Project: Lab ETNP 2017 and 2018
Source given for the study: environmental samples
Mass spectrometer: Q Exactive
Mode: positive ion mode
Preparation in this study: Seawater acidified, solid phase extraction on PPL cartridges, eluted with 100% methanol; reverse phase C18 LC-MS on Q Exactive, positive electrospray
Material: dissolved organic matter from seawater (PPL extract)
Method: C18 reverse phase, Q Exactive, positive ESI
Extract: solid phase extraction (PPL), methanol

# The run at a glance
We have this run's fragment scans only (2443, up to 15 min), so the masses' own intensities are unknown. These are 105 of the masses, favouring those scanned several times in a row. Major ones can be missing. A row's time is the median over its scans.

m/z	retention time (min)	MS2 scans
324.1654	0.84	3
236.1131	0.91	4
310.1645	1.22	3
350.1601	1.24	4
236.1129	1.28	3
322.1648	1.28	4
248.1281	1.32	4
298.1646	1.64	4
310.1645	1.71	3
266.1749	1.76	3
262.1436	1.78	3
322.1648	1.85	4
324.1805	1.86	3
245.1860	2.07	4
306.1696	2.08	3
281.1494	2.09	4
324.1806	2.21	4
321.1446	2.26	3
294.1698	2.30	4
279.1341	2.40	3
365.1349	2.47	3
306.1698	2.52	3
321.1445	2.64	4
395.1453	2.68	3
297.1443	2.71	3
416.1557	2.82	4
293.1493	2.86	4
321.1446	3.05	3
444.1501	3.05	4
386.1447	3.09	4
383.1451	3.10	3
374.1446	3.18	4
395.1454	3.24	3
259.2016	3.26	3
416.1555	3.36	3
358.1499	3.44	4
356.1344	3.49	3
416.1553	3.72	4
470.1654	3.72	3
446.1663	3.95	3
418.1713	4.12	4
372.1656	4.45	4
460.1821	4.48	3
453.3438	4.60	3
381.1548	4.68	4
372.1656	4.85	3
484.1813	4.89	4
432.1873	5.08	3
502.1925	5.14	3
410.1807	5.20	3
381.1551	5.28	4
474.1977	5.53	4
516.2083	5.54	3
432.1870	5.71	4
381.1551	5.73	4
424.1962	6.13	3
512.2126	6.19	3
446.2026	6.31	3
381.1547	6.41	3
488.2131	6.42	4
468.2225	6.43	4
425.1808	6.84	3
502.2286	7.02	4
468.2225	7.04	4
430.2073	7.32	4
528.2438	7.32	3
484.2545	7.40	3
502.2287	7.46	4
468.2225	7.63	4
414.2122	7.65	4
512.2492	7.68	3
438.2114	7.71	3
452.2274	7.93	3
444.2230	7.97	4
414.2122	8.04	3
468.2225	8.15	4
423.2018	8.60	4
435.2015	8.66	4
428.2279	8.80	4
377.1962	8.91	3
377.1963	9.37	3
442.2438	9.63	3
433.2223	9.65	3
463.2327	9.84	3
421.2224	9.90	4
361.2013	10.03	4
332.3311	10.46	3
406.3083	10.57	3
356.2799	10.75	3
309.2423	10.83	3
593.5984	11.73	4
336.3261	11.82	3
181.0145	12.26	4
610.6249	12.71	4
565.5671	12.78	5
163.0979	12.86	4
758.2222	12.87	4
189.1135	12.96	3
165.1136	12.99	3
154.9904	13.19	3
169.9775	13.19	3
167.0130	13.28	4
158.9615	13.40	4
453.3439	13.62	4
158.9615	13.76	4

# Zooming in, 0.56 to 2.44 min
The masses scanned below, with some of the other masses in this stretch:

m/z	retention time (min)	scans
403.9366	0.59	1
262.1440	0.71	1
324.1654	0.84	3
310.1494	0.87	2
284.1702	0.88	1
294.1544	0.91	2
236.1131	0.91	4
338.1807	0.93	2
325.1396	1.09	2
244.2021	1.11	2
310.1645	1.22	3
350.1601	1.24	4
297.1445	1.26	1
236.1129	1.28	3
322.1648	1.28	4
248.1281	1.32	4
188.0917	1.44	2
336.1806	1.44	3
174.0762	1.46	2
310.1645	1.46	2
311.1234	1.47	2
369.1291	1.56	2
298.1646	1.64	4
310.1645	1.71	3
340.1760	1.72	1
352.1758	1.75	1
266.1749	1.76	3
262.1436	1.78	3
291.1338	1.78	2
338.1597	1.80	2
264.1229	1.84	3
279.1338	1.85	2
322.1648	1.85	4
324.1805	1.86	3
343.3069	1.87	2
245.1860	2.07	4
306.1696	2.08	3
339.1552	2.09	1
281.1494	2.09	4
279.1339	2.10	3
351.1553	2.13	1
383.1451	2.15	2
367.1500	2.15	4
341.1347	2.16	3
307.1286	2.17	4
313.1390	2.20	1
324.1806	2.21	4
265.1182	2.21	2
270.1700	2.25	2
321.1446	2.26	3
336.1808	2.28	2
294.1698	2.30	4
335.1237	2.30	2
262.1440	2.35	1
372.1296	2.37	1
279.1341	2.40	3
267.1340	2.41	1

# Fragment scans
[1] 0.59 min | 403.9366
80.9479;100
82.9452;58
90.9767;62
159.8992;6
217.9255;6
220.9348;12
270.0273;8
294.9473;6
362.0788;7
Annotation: Likely inorganic or metal-containing ion.

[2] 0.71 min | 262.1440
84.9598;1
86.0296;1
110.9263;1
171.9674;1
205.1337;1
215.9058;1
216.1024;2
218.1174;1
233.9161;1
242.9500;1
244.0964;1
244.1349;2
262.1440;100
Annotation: Best ion formula, uncertain: C15H20NO3+.

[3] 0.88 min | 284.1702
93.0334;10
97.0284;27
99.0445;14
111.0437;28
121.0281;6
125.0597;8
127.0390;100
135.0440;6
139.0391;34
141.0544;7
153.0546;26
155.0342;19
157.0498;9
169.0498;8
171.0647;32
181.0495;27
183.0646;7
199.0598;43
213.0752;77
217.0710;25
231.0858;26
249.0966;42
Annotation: Fragments with one fitting formula: 99.0445 C5H7O2+.

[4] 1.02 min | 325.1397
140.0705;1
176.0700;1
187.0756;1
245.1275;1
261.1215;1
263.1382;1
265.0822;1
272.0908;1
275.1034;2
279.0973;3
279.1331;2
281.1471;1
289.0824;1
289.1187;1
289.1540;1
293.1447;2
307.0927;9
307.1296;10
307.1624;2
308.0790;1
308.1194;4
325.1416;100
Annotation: Mass differences fit H2O to 307.1296, 2 H2O to 289.1187, CH2O2 to 279.1331, C2H6O to 279.0973. Fragments with one fitting formula: 140.0705 C7H10NO2+.

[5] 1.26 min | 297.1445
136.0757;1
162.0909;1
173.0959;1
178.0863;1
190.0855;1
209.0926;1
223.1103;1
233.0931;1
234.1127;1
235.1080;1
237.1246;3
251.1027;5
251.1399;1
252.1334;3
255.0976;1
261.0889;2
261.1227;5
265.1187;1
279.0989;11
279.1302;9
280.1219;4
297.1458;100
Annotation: Best ion formula, uncertain: C14H21N2O5+. Another ion of the same compound would help confirm this.

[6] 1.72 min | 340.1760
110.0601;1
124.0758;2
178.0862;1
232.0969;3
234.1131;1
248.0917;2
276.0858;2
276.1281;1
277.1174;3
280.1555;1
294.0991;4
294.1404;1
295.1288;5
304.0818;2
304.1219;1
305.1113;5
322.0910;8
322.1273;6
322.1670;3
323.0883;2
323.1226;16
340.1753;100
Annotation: Best ion formula, uncertain: C17H26NO6+. Another ion of the same compound would help confirm this.

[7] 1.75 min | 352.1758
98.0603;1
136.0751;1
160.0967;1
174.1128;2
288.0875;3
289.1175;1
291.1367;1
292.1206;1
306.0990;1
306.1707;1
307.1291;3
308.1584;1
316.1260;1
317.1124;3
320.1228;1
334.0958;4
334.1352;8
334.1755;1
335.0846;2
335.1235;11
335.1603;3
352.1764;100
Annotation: Composition C18H26NO6+; not identified further. This scan alone may not settle the call.

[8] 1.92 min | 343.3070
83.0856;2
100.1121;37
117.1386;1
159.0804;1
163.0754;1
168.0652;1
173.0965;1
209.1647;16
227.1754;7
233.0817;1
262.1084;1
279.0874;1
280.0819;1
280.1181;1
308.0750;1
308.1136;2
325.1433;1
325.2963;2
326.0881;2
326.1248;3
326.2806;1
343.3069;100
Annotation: Tentatively N,N'-bis(6-aminohexyl)hexanediamide, NCCCCCCNC(=O)CCCCC(=O)NCCCCCCN or a related isomer (C18H38N4O2, [M+H]+). This scan alone may not settle the call.
Ranked candidates for C18H38N4O2 [M+H]+: 0.31 N,N'-bis(6-aminohexyl)hexanediamide, NCCCCCCNC(=O)CCCCC(=O)NCCCCCCN; 0.69 something else
Assigned peaks: m/z 83.0856 C6H11+; m/z 100.1121 C6H14N+; m/z 227.1754 C12H23N2O2+; m/z 325.2963 C18H37N4O+ (loss of H2O); m/z 343.3069 precursor

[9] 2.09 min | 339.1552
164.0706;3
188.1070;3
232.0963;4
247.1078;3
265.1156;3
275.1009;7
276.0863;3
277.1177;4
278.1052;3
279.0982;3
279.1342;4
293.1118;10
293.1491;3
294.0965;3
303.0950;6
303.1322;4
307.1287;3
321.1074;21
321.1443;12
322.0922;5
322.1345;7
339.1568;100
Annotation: Composition C16H23N2O6+; not identified further. This scan alone may not settle the call.

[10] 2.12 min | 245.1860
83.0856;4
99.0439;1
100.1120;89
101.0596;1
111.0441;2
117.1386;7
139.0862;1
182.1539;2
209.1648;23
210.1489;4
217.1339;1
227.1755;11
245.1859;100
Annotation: Ion C12H25N2O3+, likely [M+H]+ of C12H24N2O3; structure open.
Ranked candidates for C12H24N2O3 [M+H]+: 0.22 6-(6-aminohexylamino)-6-oxohexanoic acid, NCCCCCCNC(=O)CCCCC(=O)O (in silico); 0.78 something else
Assigned peaks: m/z 83.0856 C6H11+; m/z 100.1120 C6H14N+; m/z 117.1386 C6H17N2+; m/z 209.1648 C12H21N2O+ (loss of 2 H2O); m/z 210.1489 C12H20NO2+ (loss of H2O + NH3); m/z 227.1755 C12H23N2O2+ (loss of H2O); m/z 245.1859 precursor

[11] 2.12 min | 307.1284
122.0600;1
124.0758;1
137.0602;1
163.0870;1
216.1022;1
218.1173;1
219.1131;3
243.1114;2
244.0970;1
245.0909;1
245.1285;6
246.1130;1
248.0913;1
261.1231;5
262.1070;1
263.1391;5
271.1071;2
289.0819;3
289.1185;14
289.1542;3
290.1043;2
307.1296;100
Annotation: Composition C15H19N2O5+; not identified further.
Assigned peaks: m/z 122.0600 C7H8NO+; m/z 124.0758 C7H10NO+; m/z 137.0602 C8H9O2+; m/z 163.0870 C9H11N2O+; m/z 216.1022 C13H14NO2+ (loss of C2H5NO3); m/z 218.1173 C13H16NO2+ (loss of C2H3NO3); m/z 219.1131 C12H15N2O2+ (loss of C3H4O3); m/z 244.0970 C14H14NO3+ (loss of CH5NO2); m/z 245.1285 C14H17N2O2+ (loss of CH2O3); m/z 246.1130 C14H16NO3+ (loss of CH3NO2); m/z 248.0913 C13H14NO4+ (loss of C2H5NO); m/z 261.1231 C14H17N2O3+ (loss of CH2O2); m/z 262.1070 C14H16NO4+ (loss of CH3NO); m/z 263.1391 C14H19N2O3+ (loss of CO2); m/z 271.1071 C15H15N2O3+ (loss of 2 H2O); m/z 289.1185 C15H17N2O4+ (loss of H2O); m/z 307.1296 precursor

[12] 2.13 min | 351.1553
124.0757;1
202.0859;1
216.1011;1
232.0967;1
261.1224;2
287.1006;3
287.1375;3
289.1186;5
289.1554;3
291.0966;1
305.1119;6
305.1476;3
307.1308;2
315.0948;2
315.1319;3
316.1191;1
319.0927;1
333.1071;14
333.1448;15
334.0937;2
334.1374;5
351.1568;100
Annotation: Best ion formula, uncertain: C17H23N2O6+.

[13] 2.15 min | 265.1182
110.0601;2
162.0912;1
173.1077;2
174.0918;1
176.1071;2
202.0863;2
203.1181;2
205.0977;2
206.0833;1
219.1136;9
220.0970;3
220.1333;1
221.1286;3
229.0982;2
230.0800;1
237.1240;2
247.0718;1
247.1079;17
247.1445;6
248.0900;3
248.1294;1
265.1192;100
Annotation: Composition C13H17N2O4+; not identified further.
Assigned peaks: m/z 110.0601 C6H8NO+; m/z 162.0912 C10H12NO+; m/z 173.1077 C11H13N2+ (loss of C2H4O4); m/z 174.0918 C11H12NO+ (loss of C2H5NO3); m/z 176.1071 C11H14NO+ (loss of C2H3NO3); m/z 202.0863 C12H12NO2+ (loss of CH5NO2); m/z 203.1181 C12H15N2O+ (loss of CH2O3); m/z 205.0977 C11H13N2O2+ (loss of C2H4O2); m/z 219.1136 C12H15N2O2+ (loss of CH2O2); m/z 220.0970 C12H14NO3+ (loss of CH3NO); m/z 221.1286 C12H17N2O2+ (loss of CO2); m/z 229.0982 C13H13N2O2+ (loss of 2 H2O); m/z 237.1240 C12H17N2O3+ (loss of CO); m/z 247.1079 C13H15N2O3+ (loss of H2O); m/z 265.1192 precursor

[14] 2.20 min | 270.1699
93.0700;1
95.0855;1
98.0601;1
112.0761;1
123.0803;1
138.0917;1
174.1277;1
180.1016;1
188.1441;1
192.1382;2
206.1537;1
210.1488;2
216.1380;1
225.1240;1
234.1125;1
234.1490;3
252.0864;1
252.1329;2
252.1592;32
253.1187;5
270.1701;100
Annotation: Ion C14H24NO4+, likely [M+H]+ of C14H23NO4; structure open.
Assigned peaks: m/z 98.0601 C5H8NO+; m/z 192.1382 C12H18NO+ (loss of C2H6O3); m/z 210.1488 C12H20NO2+ (loss of C2H4O2); m/z 234.1490 C14H20NO2+ (loss of 2 H2O); m/z 252.1592 C14H22NO3+ (loss of H2O); m/z 270.1701 precursor

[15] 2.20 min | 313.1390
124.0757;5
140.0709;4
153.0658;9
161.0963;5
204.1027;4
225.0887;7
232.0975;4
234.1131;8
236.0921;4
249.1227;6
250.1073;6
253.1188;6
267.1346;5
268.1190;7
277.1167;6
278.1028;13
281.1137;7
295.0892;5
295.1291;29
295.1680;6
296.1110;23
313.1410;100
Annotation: Composition C14H21N2O6+; not identified further.
Assigned peaks: m/z 124.0757 C7H10NO+; m/z 140.0709 C7H10NO2+; m/z 153.0658 C7H9N2O2+; m/z 161.0963 C11H13O+; m/z 204.1027 C12H14NO2+; m/z 232.0975 C13H14NO3+; m/z 234.1131 C13H16NO3+ (loss of CH5NO3); m/z 236.0921 C12H14NO4+ (loss of C2H7NO2); m/z 249.1227 C13H17N2O3+ (loss of CH2O2 + H2O); m/z 250.1073 C13H16NO4+ (loss of CH5NO2); m/z 253.1188 C12H17N2O4+ (loss of C2H4O2); m/z 267.1346 C13H19N2O4+ (loss of CH2O2); m/z 268.1190 C13H18NO5+ (loss of CH3NO); m/z 278.1028 C14H16NO5+ (loss of H2O + NH3); m/z 281.1137 C13H17N2O5+ (loss of CH4O); m/z 295.1291 C14H19N2O5+ (loss of H2O); m/z 313.1410 precursor

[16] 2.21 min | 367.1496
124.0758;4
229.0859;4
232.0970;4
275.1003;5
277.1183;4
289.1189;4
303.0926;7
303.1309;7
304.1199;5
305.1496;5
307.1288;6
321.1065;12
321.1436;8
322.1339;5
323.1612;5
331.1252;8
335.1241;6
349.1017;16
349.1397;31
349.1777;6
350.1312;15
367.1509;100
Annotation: Mass differences fit H2O to 349.1397, CH4O to 335.1241, CH2O2 to 321.1436, C2H6O to 321.1065. Fragments with one fitting formula: 124.0758 C7H10NO+.

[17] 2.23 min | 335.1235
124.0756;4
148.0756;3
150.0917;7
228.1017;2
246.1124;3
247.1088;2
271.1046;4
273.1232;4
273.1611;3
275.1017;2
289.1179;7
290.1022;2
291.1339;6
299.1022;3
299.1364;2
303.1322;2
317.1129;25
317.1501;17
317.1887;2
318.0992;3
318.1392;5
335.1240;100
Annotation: Composition C16H19N2O6+; not identified further.
Assigned peaks: m/z 124.0756 C7H10NO+; m/z 148.0756 C9H10NO+; m/z 150.0917 C9H12NO+; m/z 228.1017 C14H14NO2+; m/z 246.1124 C14H16NO3+ (loss of C2H3NO3); m/z 271.1046 C12H17NO6+•; m/z 273.1232 C15H17N2O3+ (loss of CH2O3); m/z 275.1017 C14H15N2O4+ (loss of C2H4O2); m/z 289.1179 C15H17N2O4+ (loss of CH2O2); m/z 290.1022 C15H16NO5+ (loss of CH3NO); m/z 291.1339 C15H19N2O4+ (loss of CO2); m/z 299.1022 C16H15N2O4+ (loss of 2 H2O); m/z 317.1129 C16H17N2O5+ (loss of H2O); m/z 335.1240 precursor

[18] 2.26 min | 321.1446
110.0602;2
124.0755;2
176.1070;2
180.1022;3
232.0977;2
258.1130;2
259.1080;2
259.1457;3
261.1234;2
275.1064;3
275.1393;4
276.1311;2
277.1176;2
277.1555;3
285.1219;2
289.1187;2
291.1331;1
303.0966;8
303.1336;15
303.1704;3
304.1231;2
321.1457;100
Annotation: Composition C16H21N2O5+; not identified further.
Assigned peaks: m/z 110.0602 C6H8NO+; m/z 124.0755 C7H10NO+; m/z 176.1070 C11H14NO+; m/z 180.1022 C10H14NO2+; m/z 232.0977 C13H14NO3+ (loss of C3H7NO2); m/z 258.1130 C15H16NO3+ (loss of CH5NO2); m/z 259.1080 C14H15N2O3+ (loss of C2H6O2); m/z 261.1234 C14H17N2O3+ (loss of C2H4O2); m/z 275.1393 C15H19N2O3+ (loss of CH2O2); m/z 277.1176 C14H17N2O4+ (loss of C2H4O); m/z 277.1555 C15H21N2O3+ (loss of CO2); m/z 289.1187 C15H17N2O4+ (loss of CH4O); m/z 291.1331 C15H19N2O4+ (loss of CH2O); m/z 303.1336 C16H19N2O4+ (loss of H2O); m/z 321.1457 precursor

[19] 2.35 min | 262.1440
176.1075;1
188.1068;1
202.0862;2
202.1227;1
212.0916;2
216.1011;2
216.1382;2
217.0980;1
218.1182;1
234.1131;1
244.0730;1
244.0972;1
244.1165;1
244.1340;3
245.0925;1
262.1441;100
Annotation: Composition C15H20NO3+; not identified further.
Assigned peaks: m/z 176.1075 C11H14NO+ (loss of C4H6O2); m/z 188.1068 C12H14NO+ (loss of C3H6O2); m/z 202.0862 C12H12NO2+ (loss of C3H8O); m/z 202.1227 C13H16NO+ (loss of C2H4O2); m/z 216.1011 C13H14NO2+ (loss of C2H6O); m/z 216.1382 C14H18NO+ (loss of CH2O2); m/z 218.1182 C13H16NO2+ (loss of C2H4O); m/z 234.1131 C13H16NO3+ (loss of C2H4); m/z 244.1340 C15H18NO2+ (loss of H2O); m/z 262.1441 precursor

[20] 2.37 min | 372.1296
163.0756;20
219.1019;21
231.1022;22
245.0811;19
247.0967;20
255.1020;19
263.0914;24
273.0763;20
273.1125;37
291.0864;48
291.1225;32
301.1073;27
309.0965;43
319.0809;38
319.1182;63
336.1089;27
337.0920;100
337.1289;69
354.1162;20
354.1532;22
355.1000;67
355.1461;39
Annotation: Composition C16H22NO9+; not identified further.
Assigned peaks: m/z 163.0756 C10H11O2+; m/z 219.1019 C13H15O3+; m/z 231.1022 C14H15O3+; m/z 245.0811 C14H13O4+; m/z 247.0967 C14H15O4+; m/z 263.0914 C14H15O5+; m/z 273.0763 C15H13O5+; m/z 291.0864 C15H15O6+; m/z 309.0965 C15H17O7+ (loss of CH5NO2); m/z 319.0809 C16H15O7+ (loss of 2 H2O + NH3); m/z 336.1089 C16H18NO7+ (loss of 2 H2O); m/z 337.0920 C16H17O8+ (loss of H2O + NH3)

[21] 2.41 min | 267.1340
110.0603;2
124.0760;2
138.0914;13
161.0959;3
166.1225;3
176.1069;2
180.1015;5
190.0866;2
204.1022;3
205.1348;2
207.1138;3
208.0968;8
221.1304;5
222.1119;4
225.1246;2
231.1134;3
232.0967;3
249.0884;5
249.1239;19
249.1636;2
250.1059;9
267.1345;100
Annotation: Composition C13H19N2O4+; not identified further.
Assigned peaks: m/z 110.0603 C6H8NO+; m/z 124.0760 C7H10NO+; m/z 138.0914 C8H12NO+; m/z 161.0959 C11H13O+; m/z 166.1225 C10H16NO+; m/z 176.1069 C11H14NO+ (loss of C2H5NO3); m/z 180.1015 C10H14NO2+ (loss of C3H5NO2); m/z 190.0866 C11H12NO2+ (loss of C2H7NO2); m/z 204.1022 C12H14NO2+ (loss of CH5NO2); m/z 207.1138 C11H15N2O2+ (loss of C2H4O2); m/z 208.0968 C11H14NO3+ (loss of C2H5NO); m/z 222.1119 C12H16NO3+ (loss of CH3NO); m/z 231.1134 C13H15N2O2+ (loss of 2 H2O); m/z 232.0967 C13H14NO3+ (loss of H2O + NH3); m/z 249.1239 C13H17N2O3+ (loss of H2O); m/z 267.1345 precursor

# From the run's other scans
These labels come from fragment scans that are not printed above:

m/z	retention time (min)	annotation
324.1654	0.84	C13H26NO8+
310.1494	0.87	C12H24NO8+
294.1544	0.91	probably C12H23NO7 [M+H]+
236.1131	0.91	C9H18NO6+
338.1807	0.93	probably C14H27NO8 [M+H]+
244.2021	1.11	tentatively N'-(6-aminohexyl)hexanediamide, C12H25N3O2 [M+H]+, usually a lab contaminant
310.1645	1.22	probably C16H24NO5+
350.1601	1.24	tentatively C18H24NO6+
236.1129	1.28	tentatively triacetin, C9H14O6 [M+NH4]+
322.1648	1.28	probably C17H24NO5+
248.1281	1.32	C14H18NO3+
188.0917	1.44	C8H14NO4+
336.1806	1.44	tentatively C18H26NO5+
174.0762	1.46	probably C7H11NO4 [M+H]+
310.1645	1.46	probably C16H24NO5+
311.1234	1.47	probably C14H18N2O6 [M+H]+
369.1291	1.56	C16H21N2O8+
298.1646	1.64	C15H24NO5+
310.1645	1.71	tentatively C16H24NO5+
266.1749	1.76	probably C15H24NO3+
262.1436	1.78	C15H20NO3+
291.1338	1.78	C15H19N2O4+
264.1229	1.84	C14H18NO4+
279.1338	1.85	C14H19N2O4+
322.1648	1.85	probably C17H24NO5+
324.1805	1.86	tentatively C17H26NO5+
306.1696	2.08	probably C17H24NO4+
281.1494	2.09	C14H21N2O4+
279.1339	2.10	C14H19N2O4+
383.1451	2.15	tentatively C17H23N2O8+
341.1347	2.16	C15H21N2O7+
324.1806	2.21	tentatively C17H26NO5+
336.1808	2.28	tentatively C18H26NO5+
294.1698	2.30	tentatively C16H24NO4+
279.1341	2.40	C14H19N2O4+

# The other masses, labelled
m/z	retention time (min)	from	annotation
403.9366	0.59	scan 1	probably an inorganic or metal-containing ion
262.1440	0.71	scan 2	tentatively C15H20NO3+
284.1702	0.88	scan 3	unknown
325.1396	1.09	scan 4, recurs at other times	unknown (perhaps background, or a peak's tail)
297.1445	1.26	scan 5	tentatively C14H21N2O5+
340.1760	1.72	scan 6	tentatively C17H26NO6+
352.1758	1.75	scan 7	probably C18H26NO6+
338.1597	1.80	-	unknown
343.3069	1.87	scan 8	tentatively N,N'-bis(6-aminohexyl)hexanediamide or an isomer, C18H38N4O2 [M+H]+, usually a lab contaminant
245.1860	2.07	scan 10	probably C12H24N2O3 [M+H]+
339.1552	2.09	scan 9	probably C16H23N2O6+
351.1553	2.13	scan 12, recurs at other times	tentatively C17H23N2O6+ (perhaps background, or a peak's tail)
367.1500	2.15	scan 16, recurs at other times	unknown (perhaps background, or a peak's tail)
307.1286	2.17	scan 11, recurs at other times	C15H19N2O5+ (perhaps background, or a peak's tail)
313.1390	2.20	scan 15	C14H21N2O6+
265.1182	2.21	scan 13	C13H17N2O4+
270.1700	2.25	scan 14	probably C14H23NO4 [M+H]+
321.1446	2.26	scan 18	C16H21N2O5+
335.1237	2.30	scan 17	C16H19N2O6+
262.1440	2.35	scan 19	C15H20NO3+
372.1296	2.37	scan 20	C16H22NO9+
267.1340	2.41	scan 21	C13H19N2O4+